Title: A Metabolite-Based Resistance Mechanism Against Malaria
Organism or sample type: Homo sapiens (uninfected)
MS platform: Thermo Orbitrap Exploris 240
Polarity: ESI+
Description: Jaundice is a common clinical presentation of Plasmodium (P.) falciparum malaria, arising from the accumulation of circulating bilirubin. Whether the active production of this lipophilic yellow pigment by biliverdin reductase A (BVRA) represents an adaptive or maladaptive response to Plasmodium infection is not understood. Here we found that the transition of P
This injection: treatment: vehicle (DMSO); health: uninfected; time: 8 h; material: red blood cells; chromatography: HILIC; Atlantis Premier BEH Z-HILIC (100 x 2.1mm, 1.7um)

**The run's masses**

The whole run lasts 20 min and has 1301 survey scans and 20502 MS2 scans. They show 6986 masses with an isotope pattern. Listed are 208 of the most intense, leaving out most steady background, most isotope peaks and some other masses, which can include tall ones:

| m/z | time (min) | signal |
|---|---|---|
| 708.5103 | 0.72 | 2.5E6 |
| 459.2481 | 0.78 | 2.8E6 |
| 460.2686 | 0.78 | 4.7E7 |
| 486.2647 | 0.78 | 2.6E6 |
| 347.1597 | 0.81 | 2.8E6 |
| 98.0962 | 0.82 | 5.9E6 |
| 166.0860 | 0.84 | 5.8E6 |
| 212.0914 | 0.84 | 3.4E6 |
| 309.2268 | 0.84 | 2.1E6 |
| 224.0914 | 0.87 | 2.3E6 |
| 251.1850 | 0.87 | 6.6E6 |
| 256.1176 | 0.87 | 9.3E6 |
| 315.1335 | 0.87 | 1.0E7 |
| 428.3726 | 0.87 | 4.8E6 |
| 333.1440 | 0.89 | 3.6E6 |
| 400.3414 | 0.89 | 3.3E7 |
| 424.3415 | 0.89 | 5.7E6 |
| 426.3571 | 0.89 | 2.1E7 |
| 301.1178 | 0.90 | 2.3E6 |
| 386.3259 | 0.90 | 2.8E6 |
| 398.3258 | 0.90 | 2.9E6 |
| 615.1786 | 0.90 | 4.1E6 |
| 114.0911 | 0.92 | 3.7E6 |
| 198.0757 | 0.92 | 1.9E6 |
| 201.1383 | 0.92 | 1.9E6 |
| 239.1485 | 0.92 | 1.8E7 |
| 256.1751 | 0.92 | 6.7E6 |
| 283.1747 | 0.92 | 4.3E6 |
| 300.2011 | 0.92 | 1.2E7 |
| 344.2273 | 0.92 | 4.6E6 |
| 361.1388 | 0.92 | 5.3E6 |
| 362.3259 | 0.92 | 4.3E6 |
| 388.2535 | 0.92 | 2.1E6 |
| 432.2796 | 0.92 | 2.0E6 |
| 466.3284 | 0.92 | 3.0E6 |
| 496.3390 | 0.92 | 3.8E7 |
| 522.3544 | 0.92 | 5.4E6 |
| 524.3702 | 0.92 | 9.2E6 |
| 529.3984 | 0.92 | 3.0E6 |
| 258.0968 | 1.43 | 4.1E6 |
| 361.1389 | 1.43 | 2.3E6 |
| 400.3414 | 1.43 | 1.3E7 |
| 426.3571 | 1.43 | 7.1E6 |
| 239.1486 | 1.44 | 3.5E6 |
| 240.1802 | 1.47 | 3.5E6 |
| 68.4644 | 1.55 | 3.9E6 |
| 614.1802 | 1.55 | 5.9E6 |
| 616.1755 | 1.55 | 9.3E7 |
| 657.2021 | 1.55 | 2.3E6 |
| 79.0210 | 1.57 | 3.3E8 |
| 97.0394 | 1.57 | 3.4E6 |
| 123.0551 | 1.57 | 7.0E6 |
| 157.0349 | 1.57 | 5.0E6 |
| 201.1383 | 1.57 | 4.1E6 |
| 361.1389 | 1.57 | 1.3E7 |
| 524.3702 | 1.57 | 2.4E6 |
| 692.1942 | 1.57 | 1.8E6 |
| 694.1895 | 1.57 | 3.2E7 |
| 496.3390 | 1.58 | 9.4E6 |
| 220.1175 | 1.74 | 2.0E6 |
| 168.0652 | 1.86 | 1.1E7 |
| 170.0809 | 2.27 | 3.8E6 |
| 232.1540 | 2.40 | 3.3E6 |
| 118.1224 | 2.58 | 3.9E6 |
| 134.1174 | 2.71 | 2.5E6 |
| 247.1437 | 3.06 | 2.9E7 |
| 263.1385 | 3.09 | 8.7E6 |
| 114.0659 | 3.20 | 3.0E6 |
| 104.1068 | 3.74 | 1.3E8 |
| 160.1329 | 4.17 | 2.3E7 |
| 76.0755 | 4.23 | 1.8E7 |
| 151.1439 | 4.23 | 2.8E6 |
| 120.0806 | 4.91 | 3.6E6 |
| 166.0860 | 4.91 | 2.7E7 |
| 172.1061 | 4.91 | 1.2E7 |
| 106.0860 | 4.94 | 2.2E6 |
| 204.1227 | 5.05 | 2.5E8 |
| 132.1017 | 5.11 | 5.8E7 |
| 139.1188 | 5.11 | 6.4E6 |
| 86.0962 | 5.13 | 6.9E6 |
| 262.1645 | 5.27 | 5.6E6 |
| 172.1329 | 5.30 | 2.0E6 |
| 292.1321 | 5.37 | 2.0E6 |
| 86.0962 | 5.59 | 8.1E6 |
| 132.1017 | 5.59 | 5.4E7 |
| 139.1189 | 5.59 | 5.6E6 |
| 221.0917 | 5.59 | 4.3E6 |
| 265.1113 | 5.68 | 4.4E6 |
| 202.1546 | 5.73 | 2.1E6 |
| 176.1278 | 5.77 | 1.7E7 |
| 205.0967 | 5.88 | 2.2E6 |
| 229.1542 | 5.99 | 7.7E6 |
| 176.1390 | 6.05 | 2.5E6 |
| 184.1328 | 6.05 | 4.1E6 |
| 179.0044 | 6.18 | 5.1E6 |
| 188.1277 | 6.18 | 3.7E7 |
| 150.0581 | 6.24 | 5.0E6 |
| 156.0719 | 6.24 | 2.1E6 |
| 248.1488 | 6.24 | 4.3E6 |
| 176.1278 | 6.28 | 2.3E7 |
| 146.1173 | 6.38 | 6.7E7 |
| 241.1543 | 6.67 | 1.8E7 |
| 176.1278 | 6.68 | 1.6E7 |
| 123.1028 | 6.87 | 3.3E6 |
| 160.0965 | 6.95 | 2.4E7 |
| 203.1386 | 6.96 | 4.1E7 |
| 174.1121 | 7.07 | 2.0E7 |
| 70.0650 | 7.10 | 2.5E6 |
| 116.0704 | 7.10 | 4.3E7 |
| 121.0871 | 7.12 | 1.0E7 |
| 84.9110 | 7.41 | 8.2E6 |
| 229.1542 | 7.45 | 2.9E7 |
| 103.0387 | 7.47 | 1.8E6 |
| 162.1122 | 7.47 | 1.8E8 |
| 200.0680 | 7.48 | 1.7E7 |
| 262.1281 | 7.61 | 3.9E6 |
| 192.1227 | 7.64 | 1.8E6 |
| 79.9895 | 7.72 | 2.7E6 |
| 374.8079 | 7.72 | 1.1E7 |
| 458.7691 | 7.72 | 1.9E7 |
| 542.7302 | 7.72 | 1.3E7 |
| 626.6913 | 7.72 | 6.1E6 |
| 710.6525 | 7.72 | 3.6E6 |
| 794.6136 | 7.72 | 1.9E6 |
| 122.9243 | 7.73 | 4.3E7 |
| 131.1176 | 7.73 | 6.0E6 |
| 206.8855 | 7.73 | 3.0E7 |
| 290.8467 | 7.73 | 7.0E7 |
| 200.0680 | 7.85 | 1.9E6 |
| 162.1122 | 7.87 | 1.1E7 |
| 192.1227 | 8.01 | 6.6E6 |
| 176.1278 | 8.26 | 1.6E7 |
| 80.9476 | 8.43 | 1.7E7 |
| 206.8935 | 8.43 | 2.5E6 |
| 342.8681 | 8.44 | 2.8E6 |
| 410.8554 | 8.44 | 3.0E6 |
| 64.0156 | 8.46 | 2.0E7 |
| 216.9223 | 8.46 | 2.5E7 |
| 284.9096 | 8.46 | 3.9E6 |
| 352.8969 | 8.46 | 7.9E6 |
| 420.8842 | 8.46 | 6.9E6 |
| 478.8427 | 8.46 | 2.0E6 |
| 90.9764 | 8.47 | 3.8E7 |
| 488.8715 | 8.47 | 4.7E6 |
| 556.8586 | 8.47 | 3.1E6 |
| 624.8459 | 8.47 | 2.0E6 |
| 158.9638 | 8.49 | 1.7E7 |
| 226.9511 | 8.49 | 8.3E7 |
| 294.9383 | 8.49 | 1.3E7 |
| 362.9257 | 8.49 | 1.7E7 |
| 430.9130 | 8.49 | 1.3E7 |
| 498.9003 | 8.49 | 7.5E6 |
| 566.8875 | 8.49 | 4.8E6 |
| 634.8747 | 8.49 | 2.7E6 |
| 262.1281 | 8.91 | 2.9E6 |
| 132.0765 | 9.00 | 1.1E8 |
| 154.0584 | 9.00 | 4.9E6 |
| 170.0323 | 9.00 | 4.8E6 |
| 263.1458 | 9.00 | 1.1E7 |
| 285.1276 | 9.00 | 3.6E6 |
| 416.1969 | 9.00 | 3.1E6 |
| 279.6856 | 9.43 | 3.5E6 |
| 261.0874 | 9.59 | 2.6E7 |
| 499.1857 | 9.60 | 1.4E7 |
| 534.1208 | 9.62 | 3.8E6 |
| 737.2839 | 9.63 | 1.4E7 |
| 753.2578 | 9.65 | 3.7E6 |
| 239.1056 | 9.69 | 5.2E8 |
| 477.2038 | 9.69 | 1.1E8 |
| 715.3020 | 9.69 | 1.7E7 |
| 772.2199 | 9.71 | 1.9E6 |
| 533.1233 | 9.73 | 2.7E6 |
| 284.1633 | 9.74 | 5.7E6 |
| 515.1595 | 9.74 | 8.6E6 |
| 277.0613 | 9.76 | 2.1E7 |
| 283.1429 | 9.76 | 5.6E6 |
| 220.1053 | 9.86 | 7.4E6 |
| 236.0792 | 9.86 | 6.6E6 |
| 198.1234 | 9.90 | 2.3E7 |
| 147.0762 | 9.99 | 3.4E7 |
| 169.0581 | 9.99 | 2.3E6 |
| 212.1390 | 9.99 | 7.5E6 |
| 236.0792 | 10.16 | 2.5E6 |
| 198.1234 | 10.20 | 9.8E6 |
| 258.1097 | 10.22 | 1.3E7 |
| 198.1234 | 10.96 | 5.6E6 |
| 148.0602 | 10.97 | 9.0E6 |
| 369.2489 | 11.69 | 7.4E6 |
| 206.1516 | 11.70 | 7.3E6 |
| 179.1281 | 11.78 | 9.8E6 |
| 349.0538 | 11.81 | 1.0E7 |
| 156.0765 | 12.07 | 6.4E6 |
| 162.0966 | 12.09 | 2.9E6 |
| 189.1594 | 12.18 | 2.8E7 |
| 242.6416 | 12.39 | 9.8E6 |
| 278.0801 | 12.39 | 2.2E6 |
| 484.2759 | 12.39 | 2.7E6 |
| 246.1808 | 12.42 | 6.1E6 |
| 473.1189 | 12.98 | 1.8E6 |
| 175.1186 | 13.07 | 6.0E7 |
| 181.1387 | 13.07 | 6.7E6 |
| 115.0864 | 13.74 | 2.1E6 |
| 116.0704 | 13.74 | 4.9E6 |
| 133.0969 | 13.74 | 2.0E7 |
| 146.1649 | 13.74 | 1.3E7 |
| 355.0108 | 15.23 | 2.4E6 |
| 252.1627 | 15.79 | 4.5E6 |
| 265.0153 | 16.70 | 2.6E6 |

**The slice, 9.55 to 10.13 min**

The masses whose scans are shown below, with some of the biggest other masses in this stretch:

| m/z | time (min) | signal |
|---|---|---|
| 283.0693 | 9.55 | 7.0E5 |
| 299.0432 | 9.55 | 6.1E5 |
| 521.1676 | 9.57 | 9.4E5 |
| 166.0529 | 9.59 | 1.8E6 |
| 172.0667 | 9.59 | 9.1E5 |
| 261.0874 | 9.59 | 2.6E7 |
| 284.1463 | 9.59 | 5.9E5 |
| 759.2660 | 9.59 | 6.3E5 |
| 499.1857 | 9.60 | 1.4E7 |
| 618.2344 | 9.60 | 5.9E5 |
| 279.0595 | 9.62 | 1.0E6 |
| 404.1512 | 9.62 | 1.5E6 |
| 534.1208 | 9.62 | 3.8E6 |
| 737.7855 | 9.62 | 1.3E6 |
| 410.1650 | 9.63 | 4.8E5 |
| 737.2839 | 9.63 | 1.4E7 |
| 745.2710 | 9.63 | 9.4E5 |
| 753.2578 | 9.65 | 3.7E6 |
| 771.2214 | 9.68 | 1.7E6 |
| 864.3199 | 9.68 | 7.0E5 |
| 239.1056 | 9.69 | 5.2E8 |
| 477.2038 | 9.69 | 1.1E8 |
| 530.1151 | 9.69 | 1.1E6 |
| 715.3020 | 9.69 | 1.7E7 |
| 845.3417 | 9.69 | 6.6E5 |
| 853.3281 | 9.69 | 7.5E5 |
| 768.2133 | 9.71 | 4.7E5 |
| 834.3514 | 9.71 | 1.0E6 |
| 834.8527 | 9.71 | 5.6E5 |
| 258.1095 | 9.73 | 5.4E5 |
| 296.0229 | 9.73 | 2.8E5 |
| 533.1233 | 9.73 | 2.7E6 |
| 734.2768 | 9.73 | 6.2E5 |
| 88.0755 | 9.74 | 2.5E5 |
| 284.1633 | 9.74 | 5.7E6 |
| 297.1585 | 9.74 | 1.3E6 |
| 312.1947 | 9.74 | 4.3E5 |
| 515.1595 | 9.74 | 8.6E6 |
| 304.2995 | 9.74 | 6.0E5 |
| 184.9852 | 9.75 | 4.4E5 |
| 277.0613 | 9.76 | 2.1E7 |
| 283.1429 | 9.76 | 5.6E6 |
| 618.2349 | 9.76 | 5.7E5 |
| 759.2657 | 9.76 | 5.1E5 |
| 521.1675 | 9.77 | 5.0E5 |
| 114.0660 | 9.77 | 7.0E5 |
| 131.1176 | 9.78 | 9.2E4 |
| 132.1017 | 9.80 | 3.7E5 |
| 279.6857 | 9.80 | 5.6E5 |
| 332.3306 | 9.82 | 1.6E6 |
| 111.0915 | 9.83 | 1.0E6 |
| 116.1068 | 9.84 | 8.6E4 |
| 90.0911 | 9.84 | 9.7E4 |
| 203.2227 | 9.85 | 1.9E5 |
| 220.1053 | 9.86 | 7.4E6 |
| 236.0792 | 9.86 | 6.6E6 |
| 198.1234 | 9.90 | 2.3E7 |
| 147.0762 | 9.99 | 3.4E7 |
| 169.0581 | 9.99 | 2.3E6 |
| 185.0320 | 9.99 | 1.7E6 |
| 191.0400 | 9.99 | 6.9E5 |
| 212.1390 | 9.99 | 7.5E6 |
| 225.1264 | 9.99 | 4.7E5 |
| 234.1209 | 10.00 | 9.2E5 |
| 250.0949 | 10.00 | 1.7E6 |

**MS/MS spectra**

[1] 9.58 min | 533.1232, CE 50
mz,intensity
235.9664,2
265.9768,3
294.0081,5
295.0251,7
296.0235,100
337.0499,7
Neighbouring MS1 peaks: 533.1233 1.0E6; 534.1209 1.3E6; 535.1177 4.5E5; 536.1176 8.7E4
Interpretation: Ranked ion formulas (unconfirmed): C26H27Cl2N2O6+ 0.11.

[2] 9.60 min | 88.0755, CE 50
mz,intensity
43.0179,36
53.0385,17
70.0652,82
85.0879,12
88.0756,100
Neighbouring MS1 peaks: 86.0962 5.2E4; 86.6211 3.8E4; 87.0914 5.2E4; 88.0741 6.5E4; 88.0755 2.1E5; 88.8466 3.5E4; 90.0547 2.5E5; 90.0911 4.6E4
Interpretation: Ion formula C4H10NO+; adduct and structure open. Possibly formed in the source. Confidence 1.00.
Peaks: 88.0756 = C4H10NO+ (precursor); 70.0652 = C4H8N+; 53.0385 = C4H5+; 43.0179 = C2H3O+

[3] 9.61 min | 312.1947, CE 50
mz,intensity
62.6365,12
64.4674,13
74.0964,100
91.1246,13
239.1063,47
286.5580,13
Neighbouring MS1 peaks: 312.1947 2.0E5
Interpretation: Ion formula probably C20H26NO2+. A better scan would help confirm this. Confidence 0.88.
Structure candidates for C20H25NO2 [M+H]+, most likely first: 4-(diethylamino)-2,2-diphenylbutanoic acid, CCN(CC)CCC(C(=O)O)(c1ccccc1)c1ccccc1 (0.12); not listed (0.88)
Peaks: 239.1063 = C16H15O2+; 74.0964 = C4H12N+

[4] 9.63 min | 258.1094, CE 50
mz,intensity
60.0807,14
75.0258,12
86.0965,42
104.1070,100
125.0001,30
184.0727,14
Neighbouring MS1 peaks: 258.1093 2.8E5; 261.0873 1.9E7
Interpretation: [M+H]+ of Glycero-3-phosphocholine (C8H20NO6P); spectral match. C[N+](C)(C)CCOP(=O)([O-])OCC(O)CO.
Peaks: 184.0727 = C5H15NO4P+; 125.0001 = C2H6O4P+; 104.1070 = C5H14NO+; 86.0965 = C5H12N+; 60.0807 = C3H10N+

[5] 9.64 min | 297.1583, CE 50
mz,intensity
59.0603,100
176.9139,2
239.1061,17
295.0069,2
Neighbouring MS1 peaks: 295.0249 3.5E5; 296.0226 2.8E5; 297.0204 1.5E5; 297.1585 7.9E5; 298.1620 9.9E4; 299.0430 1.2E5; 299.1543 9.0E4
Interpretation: Ion formula probably C18H21N2O2+. A better scan would help confirm this. Confidence 0.71.
Peaks: 239.1061 = C16H15O2+; 59.0603 = C2H7N2+

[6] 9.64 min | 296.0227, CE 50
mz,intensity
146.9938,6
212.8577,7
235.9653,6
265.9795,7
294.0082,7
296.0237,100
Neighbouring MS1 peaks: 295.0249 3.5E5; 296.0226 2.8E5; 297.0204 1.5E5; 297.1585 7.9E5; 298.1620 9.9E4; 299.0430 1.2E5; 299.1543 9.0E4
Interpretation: Reads as inorganic or metal-containing ion. Confidence 0.65.

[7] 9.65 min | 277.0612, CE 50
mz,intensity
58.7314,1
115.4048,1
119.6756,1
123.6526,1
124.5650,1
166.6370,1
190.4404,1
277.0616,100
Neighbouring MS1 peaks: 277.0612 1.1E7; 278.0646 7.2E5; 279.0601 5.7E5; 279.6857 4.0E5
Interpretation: Ion formula C8H18KN2O4S+; adduct and structure open. Another ion of the same compound would help confirm this.

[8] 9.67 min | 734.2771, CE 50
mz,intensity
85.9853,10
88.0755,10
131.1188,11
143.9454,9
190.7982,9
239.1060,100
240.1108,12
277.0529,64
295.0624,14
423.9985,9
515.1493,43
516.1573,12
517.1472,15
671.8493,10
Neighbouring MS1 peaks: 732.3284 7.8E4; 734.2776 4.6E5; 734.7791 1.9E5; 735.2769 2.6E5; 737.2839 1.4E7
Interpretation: Reads as multiply charged ion. Another ion of the same compound would help confirm this. Confidence 0.90.

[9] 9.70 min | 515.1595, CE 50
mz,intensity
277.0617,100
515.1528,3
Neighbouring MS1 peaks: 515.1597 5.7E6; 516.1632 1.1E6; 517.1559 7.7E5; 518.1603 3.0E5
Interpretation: Comes out with scan 7, and the two masses fit one molecule, C8H18N2O4S, as [M+K]+ there and [2M+K]+ here. That would make the ion C16H36KN4O8S2+.

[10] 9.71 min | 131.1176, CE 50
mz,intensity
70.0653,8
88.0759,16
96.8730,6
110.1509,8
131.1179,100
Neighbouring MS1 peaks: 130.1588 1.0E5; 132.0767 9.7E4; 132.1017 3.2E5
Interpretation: Ion formula C6H15N2O+; adduct and structure open. Possibly formed in the source. Confidence 1.00.
Peaks: 131.1179 = C6H15N2O+ (precursor); 88.0759 = C4H10NO+; 70.0653 = C4H8N+

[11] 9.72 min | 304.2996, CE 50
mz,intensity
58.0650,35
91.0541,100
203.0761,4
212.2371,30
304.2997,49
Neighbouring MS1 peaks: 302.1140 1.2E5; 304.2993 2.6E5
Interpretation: [M]+ of C21H38N: Benzododecinium, CCCCCCCCCCCC[N+](C)(C)Cc1ccccc1, or an isomer much like it. Confidence 0.97.
Peaks: 304.2997 = C21H38N+ (precursor); 212.2371 = C14H30N+; 91.0541 = C7H7+; 58.0650 = C3H8N+

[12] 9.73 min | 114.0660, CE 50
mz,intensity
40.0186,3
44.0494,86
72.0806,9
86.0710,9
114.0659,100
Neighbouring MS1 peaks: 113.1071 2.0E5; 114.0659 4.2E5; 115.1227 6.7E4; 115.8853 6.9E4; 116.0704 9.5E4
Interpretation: [M+H]+ of C4H7N3O, probably Creatinine, CN1CC(=O)NC1=N. Confidence 0.87. Likely class: Carboxylic acids and derivatives.
Structure candidates for C4H7N3O [M+H]+, most likely first: Creatinine, CN1CC(=O)NC1=N (0.87); not listed (0.13)
Peaks: 114.0659 = C4H8N3O+ (precursor); 86.0710 = C3H8N3+; 44.0494 = C2H6N+

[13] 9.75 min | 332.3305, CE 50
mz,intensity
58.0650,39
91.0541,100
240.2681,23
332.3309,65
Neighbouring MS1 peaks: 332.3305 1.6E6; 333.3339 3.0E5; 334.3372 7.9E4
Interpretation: Ion formula C23H42N+; adduct and structure open. Confidence 1.00. Likely class: Benzene and substituted derivatives.
Peaks: 332.3309 = C23H42N+ (precursor); 240.2681 = C16H34N+; 91.0541 = C7H7+; 58.0650 = C3H8N+

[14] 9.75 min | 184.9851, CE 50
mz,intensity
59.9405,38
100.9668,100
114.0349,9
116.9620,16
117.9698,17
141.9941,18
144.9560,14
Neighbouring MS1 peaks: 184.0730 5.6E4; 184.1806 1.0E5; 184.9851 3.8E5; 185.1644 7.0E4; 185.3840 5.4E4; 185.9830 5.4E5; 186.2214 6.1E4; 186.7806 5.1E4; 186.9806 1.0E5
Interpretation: Reads as inorganic or metal-containing ion. Confidence 0.80.

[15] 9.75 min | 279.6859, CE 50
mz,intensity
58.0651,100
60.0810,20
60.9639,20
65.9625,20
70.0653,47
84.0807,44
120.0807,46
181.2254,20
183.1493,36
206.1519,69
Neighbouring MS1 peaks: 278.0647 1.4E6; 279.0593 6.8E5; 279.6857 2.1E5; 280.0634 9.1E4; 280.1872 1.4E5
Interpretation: No confident match or formula.

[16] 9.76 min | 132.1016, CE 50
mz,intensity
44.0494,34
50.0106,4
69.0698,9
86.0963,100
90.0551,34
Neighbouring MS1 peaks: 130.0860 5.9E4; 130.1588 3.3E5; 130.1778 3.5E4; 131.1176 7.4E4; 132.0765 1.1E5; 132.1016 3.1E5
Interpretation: Ion C6H14NO2+, likely [M+H]+ of C6H13NO2; structure open. Confidence 0.85.
Structure candidates for C6H13NO2 [M+H]+, most likely first: Leucine, CC(C)CC(N)C(=O)O (0.14); not listed (0.86)
Peaks: 90.0551 = C3H8NO2+; 86.0963 = C5H12N+; 69.0698 = C5H9+; 44.0494 = C2H6N+

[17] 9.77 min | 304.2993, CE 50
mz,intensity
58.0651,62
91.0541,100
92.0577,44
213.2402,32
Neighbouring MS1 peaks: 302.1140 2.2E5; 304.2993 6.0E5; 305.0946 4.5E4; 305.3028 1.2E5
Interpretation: [M]+ of C21H38N: Benzododecinium, CCCCCCCCCCCC[N+](C)(C)Cc1ccccc1, or an isomer much like it. Confidence 0.98.
Structure candidates for C21H38N [M]+, most likely first: Benzododecinium, CCCCCCCCCCCC[N+](C)(C)Cc1ccccc1 (0.50); not listed (0.50)
Peaks: 91.0541 = C7H7+; 58.0651 = C3H8N+

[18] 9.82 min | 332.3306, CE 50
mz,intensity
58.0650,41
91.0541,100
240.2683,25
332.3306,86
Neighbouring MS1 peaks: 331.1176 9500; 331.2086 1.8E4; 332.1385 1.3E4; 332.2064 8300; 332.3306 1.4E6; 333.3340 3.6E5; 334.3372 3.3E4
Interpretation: Ion formula C23H42N+; adduct and structure open. Confidence 1.00. Likely class: Benzene and substituted derivatives.
Peaks: 332.3306 = C23H42N+ (precursor); 240.2683 = C16H34N+; 91.0541 = C7H7+; 58.0650 = C3H8N+

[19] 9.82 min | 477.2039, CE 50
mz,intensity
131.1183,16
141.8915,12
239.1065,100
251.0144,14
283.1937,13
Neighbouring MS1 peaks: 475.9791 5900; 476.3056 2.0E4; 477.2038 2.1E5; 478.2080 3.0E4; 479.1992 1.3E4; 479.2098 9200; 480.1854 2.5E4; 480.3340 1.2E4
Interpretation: Comes out with scan 7, and together they fit one molecule, C8H18N2O4S, as [M+K]+ there and [2M+H]+ here. 4-(2-Hydroxyethyl)-1-piperazineethanesulfonic acid, O=S(=O)(O)CCN1CCN(CCO)CC1; C8H18N2O4S, [2M+H]+. No standard was run. Another ion of the same compound would help confirm this. Confidence 0.90.
Peaks: 131.1183 = C6H15N2O+ (piece *N1CCN(CCO)CC1)

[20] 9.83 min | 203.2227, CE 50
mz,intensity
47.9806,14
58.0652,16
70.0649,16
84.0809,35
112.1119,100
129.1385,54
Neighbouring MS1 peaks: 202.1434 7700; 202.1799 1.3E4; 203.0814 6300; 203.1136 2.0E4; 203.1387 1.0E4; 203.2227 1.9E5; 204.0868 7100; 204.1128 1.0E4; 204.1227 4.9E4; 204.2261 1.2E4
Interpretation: Neutral formula C10H26N4 ([M+H]+); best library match Spermine, SMILES NCCCNCCCCNCCCN. Isomers are not excluded.
Peaks: 129.1385 = C7H17N2+ (piece *CCCCNCCCN); 84.0809 = C5H10N+; 70.0649 = C4H8N+; 58.0652 = C3H8N+

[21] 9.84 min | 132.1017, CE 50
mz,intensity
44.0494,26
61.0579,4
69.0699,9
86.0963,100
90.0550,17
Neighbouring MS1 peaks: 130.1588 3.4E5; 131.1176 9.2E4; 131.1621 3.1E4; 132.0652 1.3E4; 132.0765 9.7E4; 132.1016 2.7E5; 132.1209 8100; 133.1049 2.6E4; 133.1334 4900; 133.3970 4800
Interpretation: Ion C6H14NO2+, likely [M+H]+ of C6H13NO2; structure open. Confidence 0.85.
Structure candidates for C6H13NO2 [M+H]+, most likely first: Leucine, CC(C)CC(N)C(=O)O (0.31); not listed (0.69)
Peaks: 90.0550 = C3H8NO2+; 86.0963 = C5H12N+; 69.0699 = C5H9+; 44.0494 = C2H6N+

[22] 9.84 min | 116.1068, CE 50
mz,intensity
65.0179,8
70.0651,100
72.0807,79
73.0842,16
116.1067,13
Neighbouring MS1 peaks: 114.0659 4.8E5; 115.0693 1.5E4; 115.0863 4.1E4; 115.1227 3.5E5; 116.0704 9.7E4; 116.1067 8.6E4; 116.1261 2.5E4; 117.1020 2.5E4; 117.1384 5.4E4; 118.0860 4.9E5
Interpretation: Ion formula C6H14NO+; adduct and structure open. Confidence 1.00.
Peaks: 116.1067 = C6H14NO+ (precursor); 72.0807 = C4H10N+; 70.0651 = C4H8N+

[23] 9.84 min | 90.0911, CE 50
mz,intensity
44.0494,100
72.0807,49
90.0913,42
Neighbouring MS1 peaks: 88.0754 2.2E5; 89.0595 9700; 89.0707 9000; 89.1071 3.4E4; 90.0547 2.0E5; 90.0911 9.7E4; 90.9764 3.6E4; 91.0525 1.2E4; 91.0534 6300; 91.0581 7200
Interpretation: Ion C4H12NO+, likely [M+H]+ of C4H11NO; structure open. Confidence 0.99.
Structure candidates for C4H11NO [M+H]+, most likely first: 2-(ethylamino)ethanol, CCNCCO (0.27); Dimethylethanolamine, CN(C)CCO (0.25); 3-(methylamino)propan-1-ol, CNCCCO (0.05); not listed (0.43)
Peaks: 90.0913 = C4H12NO+ (precursor); 72.0807 = C4H10N+; 44.0494 = C2H6N+

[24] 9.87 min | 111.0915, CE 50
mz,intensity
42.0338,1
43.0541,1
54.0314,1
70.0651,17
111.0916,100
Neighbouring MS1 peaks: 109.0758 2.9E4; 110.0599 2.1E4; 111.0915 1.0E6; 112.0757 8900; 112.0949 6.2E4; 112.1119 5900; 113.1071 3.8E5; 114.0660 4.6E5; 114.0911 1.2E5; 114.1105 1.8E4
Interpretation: Ion formula C6H11N2+; adduct and structure open. Confidence 0.99.
Peaks: 111.0916 = C6H11N2+ (precursor); 70.0651 = C4H8N+; 42.0338 = C2H4N+

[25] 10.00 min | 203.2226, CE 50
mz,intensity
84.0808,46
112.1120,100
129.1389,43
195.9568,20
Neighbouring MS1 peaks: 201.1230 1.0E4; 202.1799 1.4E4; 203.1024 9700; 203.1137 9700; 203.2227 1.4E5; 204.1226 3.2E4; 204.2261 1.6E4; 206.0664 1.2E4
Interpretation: [M+H]+ of C10H26N4, probably Spermine, NCCCNCCCCNCCCN. Much of the strong signal is not assigned to this ion.

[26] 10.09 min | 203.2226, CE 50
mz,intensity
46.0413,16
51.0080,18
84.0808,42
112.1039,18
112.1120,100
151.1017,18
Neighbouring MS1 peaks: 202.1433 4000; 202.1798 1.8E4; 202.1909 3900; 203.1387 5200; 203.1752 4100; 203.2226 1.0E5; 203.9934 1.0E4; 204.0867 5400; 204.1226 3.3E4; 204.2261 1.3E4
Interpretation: [M+H]+ of C10H26N4; best candidate, uncertain: Spermine, NCCCNCCCCNCCCN. Much of the strong signal is not assigned to this ion.

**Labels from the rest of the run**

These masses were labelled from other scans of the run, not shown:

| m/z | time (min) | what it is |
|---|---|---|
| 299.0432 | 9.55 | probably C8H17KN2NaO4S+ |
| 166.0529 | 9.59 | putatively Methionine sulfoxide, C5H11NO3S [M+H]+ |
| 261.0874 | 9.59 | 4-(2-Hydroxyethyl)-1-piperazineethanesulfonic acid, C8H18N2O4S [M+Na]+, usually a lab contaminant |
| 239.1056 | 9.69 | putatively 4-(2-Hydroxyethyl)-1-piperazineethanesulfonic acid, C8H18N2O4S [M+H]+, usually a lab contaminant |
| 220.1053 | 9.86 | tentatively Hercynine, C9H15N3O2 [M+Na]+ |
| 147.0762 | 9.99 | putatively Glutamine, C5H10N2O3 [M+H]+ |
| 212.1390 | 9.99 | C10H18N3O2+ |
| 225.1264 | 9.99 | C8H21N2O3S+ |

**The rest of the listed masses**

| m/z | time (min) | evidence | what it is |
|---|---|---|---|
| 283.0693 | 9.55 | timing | probably [M+2Na-H]+ of the molecule that gives 261.0874 (C8H18N2O4S), usually a lab contaminant |
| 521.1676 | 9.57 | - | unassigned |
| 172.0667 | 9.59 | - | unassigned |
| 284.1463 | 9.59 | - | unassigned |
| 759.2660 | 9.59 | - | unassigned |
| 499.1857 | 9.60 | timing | probably [2M+Na]+ of the molecule that gives 261.0874 (C8H18N2O4S), usually a lab contaminant |
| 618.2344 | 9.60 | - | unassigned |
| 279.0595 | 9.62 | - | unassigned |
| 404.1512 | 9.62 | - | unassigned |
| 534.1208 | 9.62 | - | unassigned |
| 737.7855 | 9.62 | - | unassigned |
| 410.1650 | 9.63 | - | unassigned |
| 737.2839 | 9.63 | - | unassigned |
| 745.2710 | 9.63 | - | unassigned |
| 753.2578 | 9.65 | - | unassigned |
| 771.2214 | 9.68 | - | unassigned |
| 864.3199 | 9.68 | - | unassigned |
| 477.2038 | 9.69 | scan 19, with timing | probably [2M+H]+ of the molecule that gives 239.1056 (C8H18N2O4S), usually a lab contaminant |
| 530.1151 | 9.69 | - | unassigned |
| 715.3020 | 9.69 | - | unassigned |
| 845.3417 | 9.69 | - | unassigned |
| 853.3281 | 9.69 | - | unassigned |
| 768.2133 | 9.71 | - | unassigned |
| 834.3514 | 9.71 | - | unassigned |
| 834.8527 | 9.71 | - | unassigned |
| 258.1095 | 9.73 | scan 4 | putatively Glycero-3-phosphocholine, C8H20NO6P [M+H]+ |
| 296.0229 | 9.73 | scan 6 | probably an inorganic or metal-containing ion |
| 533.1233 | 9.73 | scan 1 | unassigned |
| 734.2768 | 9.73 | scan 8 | probably a multiply charged ion |
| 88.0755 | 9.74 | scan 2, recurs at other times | C4H10NO+ (perhaps background, or a peak's tail) |
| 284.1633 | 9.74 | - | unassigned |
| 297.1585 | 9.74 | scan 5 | tentatively C18H21N2O2+ |
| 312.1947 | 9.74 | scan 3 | tentatively C20H26NO2+ |
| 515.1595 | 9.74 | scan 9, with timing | probably [2M+K]+ of the molecule that gives 239.1056 (C8H18N2O4S), usually a lab contaminant |
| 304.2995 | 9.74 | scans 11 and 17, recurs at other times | Benzododecinium or an isomer, C21H38N [M]+, usually a lab contaminant (perhaps background, or a peak's tail) |
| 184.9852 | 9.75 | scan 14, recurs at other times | probably an inorganic or metal-containing ion (perhaps background, or a peak's tail) |
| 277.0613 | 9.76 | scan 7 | probably C8H18KN2O4S+ |
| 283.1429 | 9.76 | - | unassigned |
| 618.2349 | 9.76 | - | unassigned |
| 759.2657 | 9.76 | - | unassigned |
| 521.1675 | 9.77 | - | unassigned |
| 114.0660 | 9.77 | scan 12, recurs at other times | likely Creatinine, C4H7N3O [M+H]+ (perhaps background, or a peak's tail) |
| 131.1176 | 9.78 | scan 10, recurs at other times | C6H15N2O+ (perhaps background, or a peak's tail) |
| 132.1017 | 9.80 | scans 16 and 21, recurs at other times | probably C6H13NO2 [M+H]+ (perhaps background, or a peak's tail) |
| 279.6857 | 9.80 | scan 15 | unassigned |
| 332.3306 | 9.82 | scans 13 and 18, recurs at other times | C23H42N+ (perhaps background, or a peak's tail) |
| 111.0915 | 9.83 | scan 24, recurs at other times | C6H11N2+ (perhaps background, or a peak's tail) |
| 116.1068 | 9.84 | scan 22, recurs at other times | C6H14NO+ (perhaps background, or a peak's tail) |
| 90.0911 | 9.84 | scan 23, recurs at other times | probably C4H11NO [M+H]+ (perhaps background, or a peak's tail) |
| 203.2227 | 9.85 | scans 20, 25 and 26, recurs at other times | putatively Spermine, C10H26N4 [M+H]+ (perhaps background, or a peak's tail) |
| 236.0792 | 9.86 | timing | probably [M+K]+ of the molecule that gives 220.1053 (tentatively Hercynine) |
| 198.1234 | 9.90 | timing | probably [M+H]+ of the molecule that gives 220.1053 (tentatively Hercynine) |
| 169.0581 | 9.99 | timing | probably [M+Na]+ of the molecule that gives 147.0762 (putatively Glutamine) |
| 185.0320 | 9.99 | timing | probably [M+K]+ of the molecule that gives 147.0762 (putatively Glutamine) |
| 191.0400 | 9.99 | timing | probably [M+2Na-H]+ of the molecule that gives 147.0762 (putatively Glutamine) |
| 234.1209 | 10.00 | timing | probably [M+Na]+ of the molecule that gives 212.1390 (C10H17N3O2) |
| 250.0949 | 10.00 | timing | probably [M+K]+ of the molecule that gives 212.1390 (C10H17N3O2) |

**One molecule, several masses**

- At 9.59 min, 3 masses probably come from one molecule, 4-(2-Hydroxyethyl)-1-piperazineethanesulfonic acid (C8H18N2O4S), usually a lab contaminant: 261.0874 [M+Na]+, 283.0693 [M+2Na-H]+ and 499.1857 [2M+Na]+.
- At 9.69 min, 3 masses probably come from one molecule, putatively 4-(2-Hydroxyethyl)-1-piperazineethanesulfonic acid (C8H18N2O4S), usually a lab contaminant: 239.1056 [M+H]+, 477.2038 [2M+H]+ and 515.1595 [2M+K]+.
- At 9.86 min, 3 masses probably come from one molecule, tentatively Hercynine (C9H15N3O2): 220.1053 [M+Na]+, 198.1234 [M+H]+ and 236.0792 [M+K]+.
- At 9.99 min, 4 masses probably come from one molecule, putatively Glutamine (C5H10N2O3): 147.0762 [M+H]+, 169.0581 [M+Na]+, 185.0320 [M+K]+ and 191.0400 [M+2Na-H]+.
- At 9.99 min, 3 masses probably come from one molecule, C10H17N3O2: 212.1390 [M+H]+, 234.1209 [M+Na]+ and 250.0949 [M+K]+.